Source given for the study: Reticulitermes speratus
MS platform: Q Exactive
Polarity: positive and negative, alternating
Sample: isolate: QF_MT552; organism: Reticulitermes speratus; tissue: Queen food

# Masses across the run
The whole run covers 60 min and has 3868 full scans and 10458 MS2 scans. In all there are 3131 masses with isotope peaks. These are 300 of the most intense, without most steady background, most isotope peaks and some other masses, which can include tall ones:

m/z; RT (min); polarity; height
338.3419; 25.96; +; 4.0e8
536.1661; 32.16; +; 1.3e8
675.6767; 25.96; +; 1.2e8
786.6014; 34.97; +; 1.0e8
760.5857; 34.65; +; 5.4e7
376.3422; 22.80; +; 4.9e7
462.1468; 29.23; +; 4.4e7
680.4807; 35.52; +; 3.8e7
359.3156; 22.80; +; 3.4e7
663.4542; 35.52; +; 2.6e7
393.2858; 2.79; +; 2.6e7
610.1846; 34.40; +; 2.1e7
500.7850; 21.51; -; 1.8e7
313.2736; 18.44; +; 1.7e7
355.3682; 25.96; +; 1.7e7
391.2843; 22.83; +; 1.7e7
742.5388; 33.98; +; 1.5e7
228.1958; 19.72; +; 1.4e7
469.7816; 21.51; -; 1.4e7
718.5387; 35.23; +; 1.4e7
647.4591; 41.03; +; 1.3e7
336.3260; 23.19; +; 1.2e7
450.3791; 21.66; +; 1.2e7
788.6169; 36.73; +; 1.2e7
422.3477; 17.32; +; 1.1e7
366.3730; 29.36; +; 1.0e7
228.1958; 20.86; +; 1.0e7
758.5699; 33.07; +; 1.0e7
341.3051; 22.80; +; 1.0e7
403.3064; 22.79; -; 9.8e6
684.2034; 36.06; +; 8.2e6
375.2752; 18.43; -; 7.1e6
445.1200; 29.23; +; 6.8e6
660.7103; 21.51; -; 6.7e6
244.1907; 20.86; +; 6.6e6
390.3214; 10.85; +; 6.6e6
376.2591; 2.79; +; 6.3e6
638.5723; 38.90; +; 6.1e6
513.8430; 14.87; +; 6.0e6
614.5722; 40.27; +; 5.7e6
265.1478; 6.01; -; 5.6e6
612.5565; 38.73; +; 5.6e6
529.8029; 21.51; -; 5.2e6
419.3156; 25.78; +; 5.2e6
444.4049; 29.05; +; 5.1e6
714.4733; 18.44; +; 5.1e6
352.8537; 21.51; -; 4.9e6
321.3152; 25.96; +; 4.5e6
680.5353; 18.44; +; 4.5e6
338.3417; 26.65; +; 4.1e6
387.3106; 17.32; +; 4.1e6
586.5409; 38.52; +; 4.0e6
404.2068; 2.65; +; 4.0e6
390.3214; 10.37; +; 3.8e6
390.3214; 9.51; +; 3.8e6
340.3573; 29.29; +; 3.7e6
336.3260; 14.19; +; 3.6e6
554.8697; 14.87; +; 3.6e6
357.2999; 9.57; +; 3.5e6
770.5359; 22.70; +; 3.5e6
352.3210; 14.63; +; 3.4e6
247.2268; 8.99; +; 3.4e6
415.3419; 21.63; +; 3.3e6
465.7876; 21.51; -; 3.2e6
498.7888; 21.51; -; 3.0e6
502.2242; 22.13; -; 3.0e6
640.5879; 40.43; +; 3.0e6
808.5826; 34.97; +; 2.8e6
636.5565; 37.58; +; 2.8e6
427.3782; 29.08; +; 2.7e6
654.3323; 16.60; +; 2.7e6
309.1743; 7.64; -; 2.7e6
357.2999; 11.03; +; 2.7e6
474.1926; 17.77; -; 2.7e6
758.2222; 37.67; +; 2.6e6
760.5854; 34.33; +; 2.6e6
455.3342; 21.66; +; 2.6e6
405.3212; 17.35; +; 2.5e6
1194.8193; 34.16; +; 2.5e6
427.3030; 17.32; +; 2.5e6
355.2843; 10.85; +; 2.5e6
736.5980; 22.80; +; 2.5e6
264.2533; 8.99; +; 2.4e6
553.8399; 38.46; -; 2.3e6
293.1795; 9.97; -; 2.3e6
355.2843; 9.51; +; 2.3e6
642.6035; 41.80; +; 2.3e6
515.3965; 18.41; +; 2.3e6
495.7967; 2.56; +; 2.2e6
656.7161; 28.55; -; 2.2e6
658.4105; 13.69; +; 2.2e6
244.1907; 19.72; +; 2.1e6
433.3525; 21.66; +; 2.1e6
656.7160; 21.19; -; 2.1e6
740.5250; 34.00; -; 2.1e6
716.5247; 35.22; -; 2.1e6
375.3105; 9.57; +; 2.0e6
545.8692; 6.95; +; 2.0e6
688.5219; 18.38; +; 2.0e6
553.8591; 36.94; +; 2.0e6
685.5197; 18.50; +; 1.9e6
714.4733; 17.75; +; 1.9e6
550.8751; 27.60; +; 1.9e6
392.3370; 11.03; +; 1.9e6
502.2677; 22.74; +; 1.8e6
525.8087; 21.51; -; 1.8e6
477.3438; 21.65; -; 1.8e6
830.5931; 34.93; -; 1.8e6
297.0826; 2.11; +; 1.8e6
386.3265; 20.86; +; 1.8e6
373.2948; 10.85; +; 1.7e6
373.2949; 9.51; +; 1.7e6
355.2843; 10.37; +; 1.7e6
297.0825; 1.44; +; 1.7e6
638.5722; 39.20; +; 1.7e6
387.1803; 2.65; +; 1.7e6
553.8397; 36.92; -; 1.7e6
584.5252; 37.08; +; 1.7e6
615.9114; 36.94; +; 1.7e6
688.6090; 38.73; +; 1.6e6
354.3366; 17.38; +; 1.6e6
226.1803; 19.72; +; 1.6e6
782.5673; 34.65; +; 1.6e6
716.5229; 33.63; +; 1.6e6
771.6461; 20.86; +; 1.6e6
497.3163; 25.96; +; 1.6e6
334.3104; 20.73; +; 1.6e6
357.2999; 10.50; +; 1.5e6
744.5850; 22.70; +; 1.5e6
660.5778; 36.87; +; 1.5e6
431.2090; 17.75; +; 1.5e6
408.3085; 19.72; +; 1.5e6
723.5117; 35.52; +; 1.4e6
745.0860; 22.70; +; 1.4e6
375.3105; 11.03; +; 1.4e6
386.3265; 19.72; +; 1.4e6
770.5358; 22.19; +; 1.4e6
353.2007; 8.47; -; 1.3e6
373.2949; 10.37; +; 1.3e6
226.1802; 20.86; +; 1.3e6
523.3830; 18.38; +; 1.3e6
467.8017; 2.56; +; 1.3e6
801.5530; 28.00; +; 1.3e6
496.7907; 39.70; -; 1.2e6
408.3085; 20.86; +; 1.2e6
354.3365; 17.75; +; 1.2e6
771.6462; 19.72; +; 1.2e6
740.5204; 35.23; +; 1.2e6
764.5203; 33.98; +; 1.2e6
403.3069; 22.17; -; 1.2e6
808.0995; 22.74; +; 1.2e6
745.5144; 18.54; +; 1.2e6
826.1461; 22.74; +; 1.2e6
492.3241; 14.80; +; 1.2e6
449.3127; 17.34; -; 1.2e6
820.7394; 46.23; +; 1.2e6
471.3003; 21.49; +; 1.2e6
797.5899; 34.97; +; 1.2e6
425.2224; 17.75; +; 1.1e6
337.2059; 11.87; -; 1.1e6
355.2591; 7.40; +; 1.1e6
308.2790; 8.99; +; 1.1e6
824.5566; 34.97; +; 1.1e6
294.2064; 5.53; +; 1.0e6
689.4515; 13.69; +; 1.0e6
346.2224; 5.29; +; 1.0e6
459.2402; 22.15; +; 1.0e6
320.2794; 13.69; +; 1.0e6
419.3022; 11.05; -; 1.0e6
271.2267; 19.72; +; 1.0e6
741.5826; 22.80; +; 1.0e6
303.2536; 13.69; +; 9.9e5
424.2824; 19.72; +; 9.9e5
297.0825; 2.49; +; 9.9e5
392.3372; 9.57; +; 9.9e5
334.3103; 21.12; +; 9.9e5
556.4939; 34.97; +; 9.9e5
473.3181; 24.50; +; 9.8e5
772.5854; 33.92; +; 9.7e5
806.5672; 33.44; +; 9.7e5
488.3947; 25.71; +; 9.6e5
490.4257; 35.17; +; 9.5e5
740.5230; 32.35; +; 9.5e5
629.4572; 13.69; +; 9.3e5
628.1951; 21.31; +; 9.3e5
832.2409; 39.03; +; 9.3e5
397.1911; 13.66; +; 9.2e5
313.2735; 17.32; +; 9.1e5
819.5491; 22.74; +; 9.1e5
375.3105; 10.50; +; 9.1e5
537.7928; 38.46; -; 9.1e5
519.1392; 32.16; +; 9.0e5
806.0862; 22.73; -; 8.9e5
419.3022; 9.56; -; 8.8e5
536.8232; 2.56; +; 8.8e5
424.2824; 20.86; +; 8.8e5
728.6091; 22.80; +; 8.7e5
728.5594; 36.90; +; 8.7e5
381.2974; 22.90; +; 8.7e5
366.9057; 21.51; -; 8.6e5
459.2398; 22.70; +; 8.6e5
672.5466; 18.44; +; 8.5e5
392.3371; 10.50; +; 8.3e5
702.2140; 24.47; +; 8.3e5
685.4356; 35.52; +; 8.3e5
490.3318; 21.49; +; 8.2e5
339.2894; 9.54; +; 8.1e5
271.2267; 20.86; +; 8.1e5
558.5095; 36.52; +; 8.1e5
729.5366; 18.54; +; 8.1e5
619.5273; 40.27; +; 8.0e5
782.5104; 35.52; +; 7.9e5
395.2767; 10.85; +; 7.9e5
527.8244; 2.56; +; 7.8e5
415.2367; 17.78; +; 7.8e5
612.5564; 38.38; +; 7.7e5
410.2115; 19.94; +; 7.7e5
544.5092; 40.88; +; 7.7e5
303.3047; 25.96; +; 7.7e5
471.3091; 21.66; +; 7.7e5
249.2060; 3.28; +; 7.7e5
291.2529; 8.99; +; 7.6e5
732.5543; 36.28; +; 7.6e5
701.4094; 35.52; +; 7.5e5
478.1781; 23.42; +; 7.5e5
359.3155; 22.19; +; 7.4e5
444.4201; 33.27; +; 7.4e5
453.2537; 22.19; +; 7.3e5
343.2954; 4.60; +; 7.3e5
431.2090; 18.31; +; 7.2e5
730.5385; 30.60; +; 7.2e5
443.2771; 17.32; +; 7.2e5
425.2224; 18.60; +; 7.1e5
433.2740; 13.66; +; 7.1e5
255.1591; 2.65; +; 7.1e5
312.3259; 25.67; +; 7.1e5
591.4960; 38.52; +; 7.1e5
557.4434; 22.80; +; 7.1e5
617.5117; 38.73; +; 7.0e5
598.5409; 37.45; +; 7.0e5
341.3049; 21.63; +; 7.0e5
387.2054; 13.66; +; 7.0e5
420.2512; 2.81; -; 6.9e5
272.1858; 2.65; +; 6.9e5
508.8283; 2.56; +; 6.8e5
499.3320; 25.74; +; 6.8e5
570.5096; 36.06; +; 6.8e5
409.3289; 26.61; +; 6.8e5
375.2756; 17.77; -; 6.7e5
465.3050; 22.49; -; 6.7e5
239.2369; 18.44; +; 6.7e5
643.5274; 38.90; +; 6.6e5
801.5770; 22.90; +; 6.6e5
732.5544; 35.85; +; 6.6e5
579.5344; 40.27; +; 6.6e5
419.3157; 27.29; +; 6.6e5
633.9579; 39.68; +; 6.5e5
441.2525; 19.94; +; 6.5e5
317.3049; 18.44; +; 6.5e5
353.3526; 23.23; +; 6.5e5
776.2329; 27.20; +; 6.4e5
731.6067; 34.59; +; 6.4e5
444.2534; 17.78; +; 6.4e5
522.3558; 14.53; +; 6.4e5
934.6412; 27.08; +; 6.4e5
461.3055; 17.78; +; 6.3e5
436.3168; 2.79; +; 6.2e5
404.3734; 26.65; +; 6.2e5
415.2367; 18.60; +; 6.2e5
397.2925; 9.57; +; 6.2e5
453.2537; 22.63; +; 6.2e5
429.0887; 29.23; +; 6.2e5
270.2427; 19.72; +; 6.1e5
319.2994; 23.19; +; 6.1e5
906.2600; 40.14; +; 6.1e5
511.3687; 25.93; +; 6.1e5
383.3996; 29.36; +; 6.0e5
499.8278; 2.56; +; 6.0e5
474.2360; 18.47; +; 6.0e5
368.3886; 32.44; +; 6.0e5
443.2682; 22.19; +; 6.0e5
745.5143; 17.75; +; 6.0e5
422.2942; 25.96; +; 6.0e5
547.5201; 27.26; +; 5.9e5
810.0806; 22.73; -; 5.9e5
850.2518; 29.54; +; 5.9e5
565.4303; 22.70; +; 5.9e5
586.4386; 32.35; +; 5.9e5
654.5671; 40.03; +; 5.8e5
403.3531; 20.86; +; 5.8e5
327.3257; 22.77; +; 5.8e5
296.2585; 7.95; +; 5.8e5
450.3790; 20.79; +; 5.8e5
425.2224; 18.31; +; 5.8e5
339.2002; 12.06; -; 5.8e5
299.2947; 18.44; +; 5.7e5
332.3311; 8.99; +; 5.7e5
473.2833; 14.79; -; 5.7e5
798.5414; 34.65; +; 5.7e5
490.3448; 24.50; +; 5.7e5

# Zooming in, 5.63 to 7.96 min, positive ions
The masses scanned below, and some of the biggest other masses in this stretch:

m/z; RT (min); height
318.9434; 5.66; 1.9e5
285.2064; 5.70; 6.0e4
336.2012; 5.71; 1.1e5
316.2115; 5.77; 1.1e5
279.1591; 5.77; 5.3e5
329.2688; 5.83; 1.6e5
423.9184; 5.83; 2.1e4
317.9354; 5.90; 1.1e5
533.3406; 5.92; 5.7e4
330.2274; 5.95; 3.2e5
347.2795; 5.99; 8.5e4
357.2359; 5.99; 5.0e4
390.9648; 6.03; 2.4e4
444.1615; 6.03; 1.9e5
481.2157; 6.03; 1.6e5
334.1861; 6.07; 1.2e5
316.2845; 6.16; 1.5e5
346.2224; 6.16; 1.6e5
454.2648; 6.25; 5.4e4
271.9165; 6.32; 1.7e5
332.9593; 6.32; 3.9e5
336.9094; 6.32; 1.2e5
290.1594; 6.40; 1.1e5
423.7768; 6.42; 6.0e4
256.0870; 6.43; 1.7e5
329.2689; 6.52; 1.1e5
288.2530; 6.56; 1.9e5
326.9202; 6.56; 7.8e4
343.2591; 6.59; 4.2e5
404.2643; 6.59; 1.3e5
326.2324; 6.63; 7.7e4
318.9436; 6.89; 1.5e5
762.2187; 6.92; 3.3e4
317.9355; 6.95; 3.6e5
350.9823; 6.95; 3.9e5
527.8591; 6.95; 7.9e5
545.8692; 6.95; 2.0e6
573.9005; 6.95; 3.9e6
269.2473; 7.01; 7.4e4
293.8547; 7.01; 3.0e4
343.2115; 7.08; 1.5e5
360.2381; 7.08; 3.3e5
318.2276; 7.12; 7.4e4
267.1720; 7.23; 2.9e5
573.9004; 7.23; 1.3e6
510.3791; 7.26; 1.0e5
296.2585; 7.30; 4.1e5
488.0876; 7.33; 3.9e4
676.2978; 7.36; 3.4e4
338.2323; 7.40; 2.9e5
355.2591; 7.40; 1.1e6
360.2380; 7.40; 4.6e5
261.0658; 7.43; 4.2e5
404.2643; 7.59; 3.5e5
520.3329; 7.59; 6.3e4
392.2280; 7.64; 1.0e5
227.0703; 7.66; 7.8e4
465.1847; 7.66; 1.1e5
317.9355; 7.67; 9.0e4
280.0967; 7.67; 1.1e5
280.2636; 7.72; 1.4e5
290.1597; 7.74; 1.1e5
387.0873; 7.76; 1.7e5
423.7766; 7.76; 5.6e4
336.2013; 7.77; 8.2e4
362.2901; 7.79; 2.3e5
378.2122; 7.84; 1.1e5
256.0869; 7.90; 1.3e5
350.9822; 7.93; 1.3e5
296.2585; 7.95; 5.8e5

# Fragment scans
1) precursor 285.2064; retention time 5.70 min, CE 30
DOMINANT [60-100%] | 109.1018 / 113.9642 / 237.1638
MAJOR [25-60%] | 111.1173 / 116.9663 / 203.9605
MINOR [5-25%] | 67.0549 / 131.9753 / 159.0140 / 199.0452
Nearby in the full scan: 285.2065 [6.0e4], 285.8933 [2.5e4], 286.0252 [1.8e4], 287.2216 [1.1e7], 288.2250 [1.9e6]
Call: No confident match or formula.

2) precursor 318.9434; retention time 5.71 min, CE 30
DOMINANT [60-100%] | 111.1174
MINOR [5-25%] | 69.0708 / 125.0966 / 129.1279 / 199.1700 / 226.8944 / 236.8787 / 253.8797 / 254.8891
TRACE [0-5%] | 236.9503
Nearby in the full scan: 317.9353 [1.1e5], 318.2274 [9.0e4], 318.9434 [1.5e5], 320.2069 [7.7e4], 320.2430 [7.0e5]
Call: Unassigned. The spectrum may be mixed.

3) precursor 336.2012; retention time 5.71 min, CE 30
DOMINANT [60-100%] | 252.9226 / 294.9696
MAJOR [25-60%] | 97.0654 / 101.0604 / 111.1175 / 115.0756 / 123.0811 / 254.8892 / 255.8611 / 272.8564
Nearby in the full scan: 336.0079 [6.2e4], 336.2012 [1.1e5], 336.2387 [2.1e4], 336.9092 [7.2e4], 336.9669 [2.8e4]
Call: Best ion formula, uncertain: C15H30NO7+. The call may need more than this one scan. Some main peaks are unassigned, so the spectrum may be mixed. The spectrum may be mixed.

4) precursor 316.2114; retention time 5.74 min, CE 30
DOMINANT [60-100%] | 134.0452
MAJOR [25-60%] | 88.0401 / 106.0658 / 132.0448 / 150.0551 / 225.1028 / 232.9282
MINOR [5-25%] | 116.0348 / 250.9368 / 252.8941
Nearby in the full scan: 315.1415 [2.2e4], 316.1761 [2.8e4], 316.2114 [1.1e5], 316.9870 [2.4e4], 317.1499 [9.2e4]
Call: Best ion formula, uncertain: C16H30NO5+. Confidence 0.77.
Assigned peaks: m/z 150.0551 C8H8NO2+; m/z 134.0452 C4H8NO4+; m/z 132.0448 C8H6NO+; m/z 116.0348 C4H6NO3+; m/z 106.0658 C7H8N+; m/z 88.0401 C3H6NO2+

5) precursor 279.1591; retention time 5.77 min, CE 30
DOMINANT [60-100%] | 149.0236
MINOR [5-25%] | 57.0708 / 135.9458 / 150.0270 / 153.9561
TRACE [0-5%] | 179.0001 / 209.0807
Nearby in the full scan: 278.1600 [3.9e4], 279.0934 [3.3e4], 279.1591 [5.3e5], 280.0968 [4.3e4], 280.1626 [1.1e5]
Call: [M+H]+ of C16H22O4; a weak lead is Dibutyl phthalate, CCCCOC(=O)c1ccccc1C(=O)OCCCC or something close to it. Confidence 0.54. Class: Benzene and substituted derivatives.
Assigned peaks: m/z 149.0236 C8H5O3+; m/z 57.0708 C4H9+

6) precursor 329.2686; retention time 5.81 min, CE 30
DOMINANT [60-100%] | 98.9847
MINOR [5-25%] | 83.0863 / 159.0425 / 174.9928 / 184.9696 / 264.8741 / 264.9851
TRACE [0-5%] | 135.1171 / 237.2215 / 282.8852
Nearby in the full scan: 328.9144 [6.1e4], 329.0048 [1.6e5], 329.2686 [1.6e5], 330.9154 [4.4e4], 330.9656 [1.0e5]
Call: Best ion formula, uncertain: C19H37O4+. Some main peaks are unassigned, so the spectrum may be mixed. The spectrum may be mixed.

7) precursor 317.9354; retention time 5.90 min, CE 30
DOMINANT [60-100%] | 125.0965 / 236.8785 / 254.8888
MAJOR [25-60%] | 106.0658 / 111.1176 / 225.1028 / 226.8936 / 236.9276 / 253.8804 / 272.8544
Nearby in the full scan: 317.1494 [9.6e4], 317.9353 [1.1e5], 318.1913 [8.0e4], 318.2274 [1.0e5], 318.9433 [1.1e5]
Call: Unknown. The spectrum may be mixed.

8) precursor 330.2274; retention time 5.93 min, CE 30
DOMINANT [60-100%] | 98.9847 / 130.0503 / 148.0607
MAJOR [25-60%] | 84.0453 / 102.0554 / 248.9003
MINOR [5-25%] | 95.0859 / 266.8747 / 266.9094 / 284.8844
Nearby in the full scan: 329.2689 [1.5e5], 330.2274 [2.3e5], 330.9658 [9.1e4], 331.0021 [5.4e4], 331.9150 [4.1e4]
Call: [M+H]+ of C17H31NO5; probably glutamate dodecanoic acid, CCCCCCCCCCCC(=O)NC(CCC(=O)O)C(=O)O or a near isomer. Confidence 0.87. The spectrum may be mixed.
Assigned peaks: m/z 148.0607 C5H10NO4+; m/z 130.0503 C5H8NO3+; m/z 102.0554 C4H8NO2+; m/z 95.0859 C7H11+; m/z 84.0453 C4H6NO+

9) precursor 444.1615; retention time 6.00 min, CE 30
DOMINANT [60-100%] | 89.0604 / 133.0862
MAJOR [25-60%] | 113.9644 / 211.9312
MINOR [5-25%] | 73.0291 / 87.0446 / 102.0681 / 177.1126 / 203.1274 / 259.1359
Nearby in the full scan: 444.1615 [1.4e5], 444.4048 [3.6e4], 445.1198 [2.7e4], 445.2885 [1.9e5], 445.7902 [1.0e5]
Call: Not annotated.

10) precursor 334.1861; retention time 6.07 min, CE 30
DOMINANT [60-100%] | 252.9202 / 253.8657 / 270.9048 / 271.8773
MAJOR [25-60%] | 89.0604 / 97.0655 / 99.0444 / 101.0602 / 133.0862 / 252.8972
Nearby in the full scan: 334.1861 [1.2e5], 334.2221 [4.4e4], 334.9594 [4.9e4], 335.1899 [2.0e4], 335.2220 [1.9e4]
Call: Best ion formula, uncertain: C15H28NO7+. The call may need more than this one scan. Some main peaks are unassigned, so the spectrum may be mixed.

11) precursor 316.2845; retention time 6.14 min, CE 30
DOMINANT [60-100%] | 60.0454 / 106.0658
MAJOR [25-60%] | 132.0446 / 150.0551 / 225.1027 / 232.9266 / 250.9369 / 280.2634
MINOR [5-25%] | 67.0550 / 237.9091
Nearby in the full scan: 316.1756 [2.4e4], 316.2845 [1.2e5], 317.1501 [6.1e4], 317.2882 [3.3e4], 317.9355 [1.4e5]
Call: Likely formula C18H37NO3 ([M+H]+, ion C18H38NO3+).

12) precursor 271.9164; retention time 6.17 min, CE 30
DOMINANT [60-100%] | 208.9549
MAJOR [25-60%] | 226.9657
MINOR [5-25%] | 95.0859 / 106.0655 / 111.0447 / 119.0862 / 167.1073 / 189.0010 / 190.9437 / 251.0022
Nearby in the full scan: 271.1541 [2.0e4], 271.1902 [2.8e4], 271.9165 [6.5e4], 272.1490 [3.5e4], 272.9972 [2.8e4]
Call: Unknown. The spectrum may be mixed.

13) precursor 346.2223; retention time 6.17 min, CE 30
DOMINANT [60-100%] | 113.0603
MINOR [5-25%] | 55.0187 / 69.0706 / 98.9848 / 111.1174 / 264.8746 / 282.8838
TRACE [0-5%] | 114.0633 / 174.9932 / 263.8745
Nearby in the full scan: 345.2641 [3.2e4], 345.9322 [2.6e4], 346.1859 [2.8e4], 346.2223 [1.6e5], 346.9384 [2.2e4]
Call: Best ion formula, uncertain: C17H32NO6+. Confidence 0.69.
Assigned peaks: m/z 113.0603 C6H9O2+; m/z 111.1174 C8H15+; m/z 69.0706 C5H9+; m/z 55.0187 C3H3O+

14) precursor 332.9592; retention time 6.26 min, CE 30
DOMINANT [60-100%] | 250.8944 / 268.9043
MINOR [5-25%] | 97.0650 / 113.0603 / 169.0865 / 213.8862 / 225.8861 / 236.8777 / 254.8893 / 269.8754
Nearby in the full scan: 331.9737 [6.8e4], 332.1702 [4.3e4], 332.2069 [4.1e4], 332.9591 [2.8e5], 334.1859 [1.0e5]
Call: Likely inorganic or metal-containing ion. Confidence 0.80.

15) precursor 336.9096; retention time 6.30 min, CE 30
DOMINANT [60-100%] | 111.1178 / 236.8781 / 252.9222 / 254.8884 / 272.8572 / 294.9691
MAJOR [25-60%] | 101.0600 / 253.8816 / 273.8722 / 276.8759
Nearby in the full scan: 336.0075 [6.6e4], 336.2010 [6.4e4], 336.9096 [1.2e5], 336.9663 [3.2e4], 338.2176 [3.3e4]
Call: Likely inorganic or metal-containing ion. Confidence 0.65. The spectrum may be mixed.

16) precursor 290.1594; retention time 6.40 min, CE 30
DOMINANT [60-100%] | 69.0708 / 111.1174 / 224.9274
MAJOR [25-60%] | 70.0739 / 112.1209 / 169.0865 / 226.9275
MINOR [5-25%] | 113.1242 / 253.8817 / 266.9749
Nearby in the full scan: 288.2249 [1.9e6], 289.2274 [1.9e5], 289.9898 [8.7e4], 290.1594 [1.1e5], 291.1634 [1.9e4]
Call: Best ion formula, uncertain: C13H24NO6+. The call may need more than this one scan. Some main peaks are unassigned, so the spectrum may be mixed. The spectrum may be mixed.

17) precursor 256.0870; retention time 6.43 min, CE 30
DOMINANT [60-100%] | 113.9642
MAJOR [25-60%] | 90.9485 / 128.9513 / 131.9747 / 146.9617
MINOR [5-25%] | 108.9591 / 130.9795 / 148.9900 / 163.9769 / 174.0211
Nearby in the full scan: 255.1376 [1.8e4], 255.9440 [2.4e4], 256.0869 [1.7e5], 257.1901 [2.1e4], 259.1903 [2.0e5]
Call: Likely iron adduct ion: FeC10H20N2O2+. Confidence 0.95.

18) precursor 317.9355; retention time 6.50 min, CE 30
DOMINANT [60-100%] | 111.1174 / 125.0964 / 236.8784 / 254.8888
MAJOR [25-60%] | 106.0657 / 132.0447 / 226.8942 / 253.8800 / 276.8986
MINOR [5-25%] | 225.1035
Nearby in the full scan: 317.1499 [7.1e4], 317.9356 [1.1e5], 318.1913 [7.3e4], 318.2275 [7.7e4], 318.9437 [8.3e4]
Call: Not annotated. The spectrum may be mixed.

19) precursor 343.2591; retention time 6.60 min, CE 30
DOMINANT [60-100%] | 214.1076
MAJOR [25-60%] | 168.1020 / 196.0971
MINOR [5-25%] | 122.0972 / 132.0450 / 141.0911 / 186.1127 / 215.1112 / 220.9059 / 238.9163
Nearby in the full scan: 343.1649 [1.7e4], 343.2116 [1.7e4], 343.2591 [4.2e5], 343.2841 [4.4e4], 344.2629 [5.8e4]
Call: Likely formula C18H31NO4 ([M+NH4]+, ion C18H35N2O4+). Confidence 0.94.
Assigned peaks: m/z 214.1076 C10H16NO4+; m/z 186.1127 C9H16NO3+; m/z 168.1020 C9H14NO2+; m/z 141.0911 C8H13O2+; m/z 132.0450 C8H6NO+; m/z 122.0972 C8H12N+

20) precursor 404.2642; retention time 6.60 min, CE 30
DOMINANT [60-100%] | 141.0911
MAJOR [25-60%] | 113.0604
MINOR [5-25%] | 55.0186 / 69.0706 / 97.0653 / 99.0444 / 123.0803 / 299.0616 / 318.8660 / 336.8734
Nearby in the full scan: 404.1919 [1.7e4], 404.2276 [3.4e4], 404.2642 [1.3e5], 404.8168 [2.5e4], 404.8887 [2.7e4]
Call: Likely formula C20H34O7 ([M+NH4]+, ion C20H38NO7+). Confidence 0.91.
Assigned peaks: m/z 141.0911 C8H13O2+; m/z 123.0803 C8H11O+; m/z 113.0604 C6H9O2+; m/z 99.0444 C5H7O2+; m/z 97.0653 C6H9O+; m/z 69.0706 C5H9+; m/z 55.0186 C3H3O+
Candidates for C20H34O7 [M+NH4]+, with the chance of each: C=CC(=O)OC(C)COC(C)COC(C)COC(C)CC(C)OC(=O)C=C (in silico) (0.13); something else (0.87)

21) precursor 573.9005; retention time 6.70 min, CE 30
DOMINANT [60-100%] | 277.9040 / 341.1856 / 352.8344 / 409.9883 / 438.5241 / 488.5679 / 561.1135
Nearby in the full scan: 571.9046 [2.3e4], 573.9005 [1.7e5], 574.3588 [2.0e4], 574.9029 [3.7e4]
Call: Likely inorganic or metal-containing ion. Confidence 0.65.

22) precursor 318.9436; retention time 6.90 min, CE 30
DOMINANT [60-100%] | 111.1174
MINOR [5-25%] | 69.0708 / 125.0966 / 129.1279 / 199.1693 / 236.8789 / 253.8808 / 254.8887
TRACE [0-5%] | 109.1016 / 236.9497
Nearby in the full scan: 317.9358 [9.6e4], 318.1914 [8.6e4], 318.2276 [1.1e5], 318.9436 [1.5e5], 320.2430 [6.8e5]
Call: No annotation. The spectrum may be mixed.

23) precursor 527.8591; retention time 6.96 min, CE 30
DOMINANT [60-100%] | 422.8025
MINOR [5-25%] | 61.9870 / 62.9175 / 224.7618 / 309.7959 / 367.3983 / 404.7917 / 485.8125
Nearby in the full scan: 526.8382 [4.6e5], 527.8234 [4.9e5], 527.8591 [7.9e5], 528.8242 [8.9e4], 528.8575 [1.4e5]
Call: Likely inorganic or metal-containing ion. Confidence 0.65.

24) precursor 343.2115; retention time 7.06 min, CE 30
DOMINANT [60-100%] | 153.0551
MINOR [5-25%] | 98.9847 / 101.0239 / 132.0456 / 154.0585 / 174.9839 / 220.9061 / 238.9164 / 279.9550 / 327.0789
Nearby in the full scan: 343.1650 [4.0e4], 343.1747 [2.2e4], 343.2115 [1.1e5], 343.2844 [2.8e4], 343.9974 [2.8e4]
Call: Best ion formula, uncertain: C18H31O6+. The call may need more than this one scan. Some main peaks are unassigned, so the spectrum may be mixed. The spectrum may be mixed.

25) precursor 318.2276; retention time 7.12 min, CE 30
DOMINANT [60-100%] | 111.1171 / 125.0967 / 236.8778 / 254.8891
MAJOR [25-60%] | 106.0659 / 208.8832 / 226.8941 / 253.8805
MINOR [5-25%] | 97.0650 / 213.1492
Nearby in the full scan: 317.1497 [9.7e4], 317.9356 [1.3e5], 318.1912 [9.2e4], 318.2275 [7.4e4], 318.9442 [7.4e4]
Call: Ion formula C16H32NO5+; adduct and structure open. Some main peaks are unassigned, so the spectrum may be mixed. The spectrum may be mixed.

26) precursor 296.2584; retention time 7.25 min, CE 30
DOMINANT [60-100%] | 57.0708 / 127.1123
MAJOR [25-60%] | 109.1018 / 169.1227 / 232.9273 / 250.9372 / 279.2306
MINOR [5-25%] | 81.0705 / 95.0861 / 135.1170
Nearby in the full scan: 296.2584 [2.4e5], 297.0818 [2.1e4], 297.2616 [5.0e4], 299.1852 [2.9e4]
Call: Ion formula C18H34NO2+; adduct and structure open. Confidence 0.99.
Assigned peaks: m/z 169.1227 C10H17O2+; m/z 135.1170 C10H15+; m/z 127.1123 C8H15O+; m/z 109.1018 C8H13+; m/z 95.0861 C7H11+; m/z 81.0705 C6H9+; m/z 57.0708 C4H9+

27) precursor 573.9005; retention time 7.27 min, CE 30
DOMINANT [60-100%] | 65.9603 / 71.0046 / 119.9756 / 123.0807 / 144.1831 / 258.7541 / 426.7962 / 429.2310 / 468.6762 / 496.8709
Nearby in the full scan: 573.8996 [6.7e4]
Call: Likely inorganic or metal-containing ion. Confidence 0.65.

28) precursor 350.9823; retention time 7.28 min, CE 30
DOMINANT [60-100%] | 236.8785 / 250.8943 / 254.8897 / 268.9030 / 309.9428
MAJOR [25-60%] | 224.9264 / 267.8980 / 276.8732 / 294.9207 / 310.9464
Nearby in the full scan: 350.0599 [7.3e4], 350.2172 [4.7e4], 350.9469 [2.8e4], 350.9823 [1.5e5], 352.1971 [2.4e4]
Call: Likely inorganic or metal-containing ion. Confidence 0.80.

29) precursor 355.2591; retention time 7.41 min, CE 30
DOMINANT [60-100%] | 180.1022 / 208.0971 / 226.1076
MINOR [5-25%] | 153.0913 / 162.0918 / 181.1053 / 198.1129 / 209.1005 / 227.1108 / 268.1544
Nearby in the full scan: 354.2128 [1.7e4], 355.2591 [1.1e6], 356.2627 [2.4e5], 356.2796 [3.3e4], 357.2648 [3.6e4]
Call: Likely formula C19H31NO4 ([M+NH4]+, ion C19H35N2O4+). Confidence 0.88.
Assigned peaks: m/z 268.1544 C14H22NO4+ (loss of C5H13N); m/z 226.1076 C11H16NO4+; m/z 198.1129 C10H16NO3+; m/z 180.1022 C10H14NO2+; m/z 162.0918 C10H12NO+; m/z 153.0913 C9H13O2+

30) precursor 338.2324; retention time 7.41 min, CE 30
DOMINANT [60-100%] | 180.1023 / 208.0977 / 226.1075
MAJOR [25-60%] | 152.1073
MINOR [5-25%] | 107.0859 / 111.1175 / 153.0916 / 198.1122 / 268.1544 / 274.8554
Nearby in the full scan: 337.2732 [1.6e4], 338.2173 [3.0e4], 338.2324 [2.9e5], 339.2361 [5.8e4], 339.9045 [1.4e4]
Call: Appears at about the same time as scan 29, and together they fit one molecule, C19H31NO4, as [M+NH4]+ there and [M+H]+ here. That would make the ion C19H32NO4+.
Assigned peaks: m/z 268.1544 C14H22NO4+ (loss of C5H10); m/z 226.1075 C11H16NO4+; m/z 208.0977 C11H14NO3+; m/z 198.1122 C10H16NO3+; m/z 180.1023 C10H14NO2+; m/z 153.0916 C9H13O2+; m/z 152.1073 C9H14NO+; m/z 111.1175 C8H15+; m/z 107.0859 C8H11+

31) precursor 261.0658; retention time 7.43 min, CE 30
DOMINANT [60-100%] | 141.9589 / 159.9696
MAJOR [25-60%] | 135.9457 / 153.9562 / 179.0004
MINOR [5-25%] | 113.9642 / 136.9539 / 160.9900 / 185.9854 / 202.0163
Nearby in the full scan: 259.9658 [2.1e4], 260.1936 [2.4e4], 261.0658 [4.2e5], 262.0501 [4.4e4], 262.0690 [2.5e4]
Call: Likely iron adduct ion: FeC9H19NO4+. Confidence 0.83.

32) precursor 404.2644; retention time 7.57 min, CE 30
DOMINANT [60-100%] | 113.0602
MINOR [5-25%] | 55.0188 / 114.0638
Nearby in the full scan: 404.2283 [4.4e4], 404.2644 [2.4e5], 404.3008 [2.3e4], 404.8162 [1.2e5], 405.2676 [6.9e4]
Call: Best ion formula, uncertain: C20H38NO7+. Confidence 0.54.
Assigned peaks: m/z 113.0602 C6H9O2+; m/z 55.0188 C3H3O+

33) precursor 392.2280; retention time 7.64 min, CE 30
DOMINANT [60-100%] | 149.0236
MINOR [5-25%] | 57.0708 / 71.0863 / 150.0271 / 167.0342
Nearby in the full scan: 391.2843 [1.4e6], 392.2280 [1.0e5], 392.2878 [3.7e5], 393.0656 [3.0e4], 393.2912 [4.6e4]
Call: Best ion formula, uncertain: C18H34NO8+. The call may need more than this one scan. Confidence 0.73. The spectrum may be mixed.
Assigned peaks: m/z 167.0342 C8H7O4+; m/z 149.0236 C8H5O3+; m/z 71.0863 C5H11+; m/z 57.0708 C4H9+

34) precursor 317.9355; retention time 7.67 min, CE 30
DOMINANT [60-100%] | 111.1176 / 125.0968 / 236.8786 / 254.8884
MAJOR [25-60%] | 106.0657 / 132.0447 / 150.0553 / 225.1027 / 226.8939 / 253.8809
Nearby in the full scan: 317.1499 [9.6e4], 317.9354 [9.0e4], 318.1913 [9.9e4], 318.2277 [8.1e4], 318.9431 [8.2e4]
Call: Unassigned. The spectrum may be mixed.

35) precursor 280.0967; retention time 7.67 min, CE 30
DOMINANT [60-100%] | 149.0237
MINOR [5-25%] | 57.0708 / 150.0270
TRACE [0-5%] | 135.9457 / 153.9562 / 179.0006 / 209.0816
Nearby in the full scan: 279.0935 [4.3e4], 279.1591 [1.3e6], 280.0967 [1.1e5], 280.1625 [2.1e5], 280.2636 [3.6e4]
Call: Tentative formulas, best first: C17H14NO3+, score 0.63. The first would be C17H13NO3 as [M+H]+. The spectrum may be mixed.

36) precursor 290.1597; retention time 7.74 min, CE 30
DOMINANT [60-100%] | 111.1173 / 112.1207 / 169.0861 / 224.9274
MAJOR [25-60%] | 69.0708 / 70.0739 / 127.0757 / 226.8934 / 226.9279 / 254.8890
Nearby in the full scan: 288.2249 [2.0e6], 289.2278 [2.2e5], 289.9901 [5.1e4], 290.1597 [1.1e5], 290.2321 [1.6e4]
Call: Best ion formula, uncertain: C13H24NO6+. Confidence 0.64.
Assigned peaks: m/z 169.0861 C9H13O3+; m/z 127.0757 C7H11O2+; m/z 111.1173 C8H15+; m/z 69.0708 C5H9+

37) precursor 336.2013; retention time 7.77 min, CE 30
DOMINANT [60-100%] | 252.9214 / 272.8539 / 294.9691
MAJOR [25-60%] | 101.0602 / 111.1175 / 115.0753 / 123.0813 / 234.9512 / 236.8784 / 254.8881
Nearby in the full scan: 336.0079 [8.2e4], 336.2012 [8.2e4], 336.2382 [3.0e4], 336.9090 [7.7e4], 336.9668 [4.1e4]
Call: Best ion formula, uncertain: C15H30NO7+. The call may need more than this one scan. Some main peaks are unassigned, so the spectrum may be mixed. The spectrum may be mixed.

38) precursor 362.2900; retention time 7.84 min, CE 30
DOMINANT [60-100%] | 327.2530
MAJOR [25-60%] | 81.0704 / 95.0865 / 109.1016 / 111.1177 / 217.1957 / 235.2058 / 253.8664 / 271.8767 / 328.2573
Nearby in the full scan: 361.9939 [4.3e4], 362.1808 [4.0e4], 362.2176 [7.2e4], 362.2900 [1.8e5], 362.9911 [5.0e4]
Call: Likely formula C19H36O5 ([M+NH4]+, ion C19H40NO5+). Confidence 0.99.
Assigned peaks: m/z 327.2530 C19H35O4+ (loss of H2O + NH3); m/z 235.2058 C16H27O+; m/z 217.1957 C16H25+; m/z 111.1177 C8H15+; m/z 109.1016 C8H13+; m/z 95.0865 C7H11+; m/z 81.0704 C6H9+

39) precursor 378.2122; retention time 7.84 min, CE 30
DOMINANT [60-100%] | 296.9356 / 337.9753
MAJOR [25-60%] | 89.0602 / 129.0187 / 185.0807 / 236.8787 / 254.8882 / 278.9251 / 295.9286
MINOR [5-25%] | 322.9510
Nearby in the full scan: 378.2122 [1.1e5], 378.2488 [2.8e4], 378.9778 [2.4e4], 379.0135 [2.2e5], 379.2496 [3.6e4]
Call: Not annotated.

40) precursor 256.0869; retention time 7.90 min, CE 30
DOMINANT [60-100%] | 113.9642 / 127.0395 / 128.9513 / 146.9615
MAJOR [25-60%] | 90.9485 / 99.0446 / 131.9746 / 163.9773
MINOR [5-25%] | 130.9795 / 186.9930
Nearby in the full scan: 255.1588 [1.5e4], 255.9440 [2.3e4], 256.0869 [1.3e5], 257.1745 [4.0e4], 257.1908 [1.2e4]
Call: Likely iron adduct ion: FeC10H20N2O2+. Confidence 0.95.

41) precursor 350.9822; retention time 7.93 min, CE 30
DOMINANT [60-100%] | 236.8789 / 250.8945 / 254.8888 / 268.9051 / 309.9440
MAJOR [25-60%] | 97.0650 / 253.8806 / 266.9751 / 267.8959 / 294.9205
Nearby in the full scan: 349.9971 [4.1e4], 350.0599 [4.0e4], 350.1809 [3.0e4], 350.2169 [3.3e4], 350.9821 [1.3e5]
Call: Likely inorganic or metal-containing ion. Confidence 0.80.

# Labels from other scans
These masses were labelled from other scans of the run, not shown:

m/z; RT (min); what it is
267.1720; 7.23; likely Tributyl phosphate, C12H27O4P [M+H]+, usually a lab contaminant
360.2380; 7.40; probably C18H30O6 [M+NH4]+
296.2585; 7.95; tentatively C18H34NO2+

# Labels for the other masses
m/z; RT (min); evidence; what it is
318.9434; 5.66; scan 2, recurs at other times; unassigned (perhaps background, or a peak's tail)
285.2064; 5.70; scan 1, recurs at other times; unassigned (perhaps background, or a peak's tail)
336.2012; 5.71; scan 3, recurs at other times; tentatively C15H30NO7+ (the spectrum may be mixed) (perhaps background, or a peak's tail)
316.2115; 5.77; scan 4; tentatively C16H30NO5+
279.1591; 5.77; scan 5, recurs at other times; tentatively Dibutyl phthalate or an isomer, C16H22O4 [M+H]+, usually a lab contaminant (perhaps background, or a peak's tail)
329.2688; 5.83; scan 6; tentatively C19H37O4+ (the spectrum may be mixed)
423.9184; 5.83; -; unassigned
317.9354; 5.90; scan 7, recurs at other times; unassigned (perhaps background, or a peak's tail)
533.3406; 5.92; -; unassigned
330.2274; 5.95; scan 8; likely glutamate dodecanoic acid or an isomer, C17H31NO5 [M+H]+ (the spectrum may be mixed)
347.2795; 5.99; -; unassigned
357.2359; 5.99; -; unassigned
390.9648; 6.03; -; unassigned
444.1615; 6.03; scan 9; unassigned
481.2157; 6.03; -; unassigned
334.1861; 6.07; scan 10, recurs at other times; tentatively C15H28NO7+ (the spectrum may be mixed) (perhaps background, or a peak's tail)
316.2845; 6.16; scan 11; probably C18H37NO3 [M+H]+
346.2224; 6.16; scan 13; tentatively C17H32NO6+
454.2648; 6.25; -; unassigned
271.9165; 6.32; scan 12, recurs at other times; unassigned (perhaps background, or a peak's tail)
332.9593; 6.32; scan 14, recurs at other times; probably an inorganic or metal-containing ion (perhaps background, or a peak's tail)
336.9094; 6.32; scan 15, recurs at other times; probably an inorganic or metal-containing ion (perhaps background, or a peak's tail)
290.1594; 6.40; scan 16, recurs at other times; tentatively C13H24NO6+ (the spectrum may be mixed) (perhaps background, or a peak's tail)
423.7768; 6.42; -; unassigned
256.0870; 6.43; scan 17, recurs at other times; probably an iron adduct ion (perhaps background, or a peak's tail)
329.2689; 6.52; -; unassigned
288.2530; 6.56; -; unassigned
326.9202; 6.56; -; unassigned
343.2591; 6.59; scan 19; probably C18H31NO4 [M+NH4]+
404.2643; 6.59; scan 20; probably C20H34O7 [M+NH4]+
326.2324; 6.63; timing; probably [M+H]+ of the molecule that gives 343.2591 (C18H31NO4)
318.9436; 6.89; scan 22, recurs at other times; unassigned (perhaps background, or a peak's tail)
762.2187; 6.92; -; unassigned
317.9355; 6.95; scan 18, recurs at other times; unassigned (perhaps background, or a peak's tail)
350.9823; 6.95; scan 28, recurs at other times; probably an inorganic or metal-containing ion (perhaps background, or a peak's tail)
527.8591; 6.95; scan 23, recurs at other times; probably an inorganic or metal-containing ion (perhaps background, or a peak's tail)
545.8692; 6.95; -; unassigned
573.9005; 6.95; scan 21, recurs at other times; probably an inorganic or metal-containing ion (perhaps background, or a peak's tail)
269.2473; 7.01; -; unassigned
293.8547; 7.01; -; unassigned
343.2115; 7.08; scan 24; tentatively C18H31O6+ (the spectrum may be mixed)
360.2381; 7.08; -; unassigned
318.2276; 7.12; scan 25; probably C16H32NO5+ (the spectrum may be mixed)
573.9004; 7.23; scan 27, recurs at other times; probably an inorganic or metal-containing ion (perhaps background, or a peak's tail)
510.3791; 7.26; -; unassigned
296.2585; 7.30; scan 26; C18H34NO2+
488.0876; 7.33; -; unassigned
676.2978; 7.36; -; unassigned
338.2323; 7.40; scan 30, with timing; probably [M+H]+ of the molecule that gives 355.2591 (C19H31NO4)
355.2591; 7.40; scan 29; probably C19H31NO4 [M+NH4]+
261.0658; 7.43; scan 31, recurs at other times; probably an iron adduct ion (perhaps background, or a peak's tail)
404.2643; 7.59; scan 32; tentatively C20H38NO7+
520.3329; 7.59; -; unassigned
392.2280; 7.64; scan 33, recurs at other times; tentatively C18H34NO8+ (the spectrum may be mixed) (perhaps background, or a peak's tail)
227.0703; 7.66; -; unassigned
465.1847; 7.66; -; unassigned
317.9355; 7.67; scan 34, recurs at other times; unassigned (perhaps background, or a peak's tail)
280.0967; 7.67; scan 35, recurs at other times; unassigned (perhaps background, or a peak's tail)
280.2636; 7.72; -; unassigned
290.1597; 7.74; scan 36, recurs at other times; tentatively C13H24NO6+ (perhaps background, or a peak's tail)
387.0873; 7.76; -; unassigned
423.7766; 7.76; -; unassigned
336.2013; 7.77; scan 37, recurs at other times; tentatively C15H30NO7+ (the spectrum may be mixed) (perhaps background, or a peak's tail)
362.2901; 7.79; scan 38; probably C19H36O5 [M+NH4]+
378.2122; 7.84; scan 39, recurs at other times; unassigned (perhaps background, or a peak's tail)
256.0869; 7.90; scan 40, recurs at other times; probably an iron adduct ion (perhaps background, or a peak's tail)
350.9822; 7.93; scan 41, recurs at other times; probably an inorganic or metal-containing ion (perhaps background, or a peak's tail)

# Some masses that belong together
- At 6.59 min, 2 masses probably come from one molecule, C18H31NO4: 343.2591 [M+NH4]+ and 326.2324 [M+H]+.
- At 7.40 min, 2 masses probably come from one molecule, C19H31NO4: 355.2591 [M+NH4]+ and 338.2323 [M+H]+.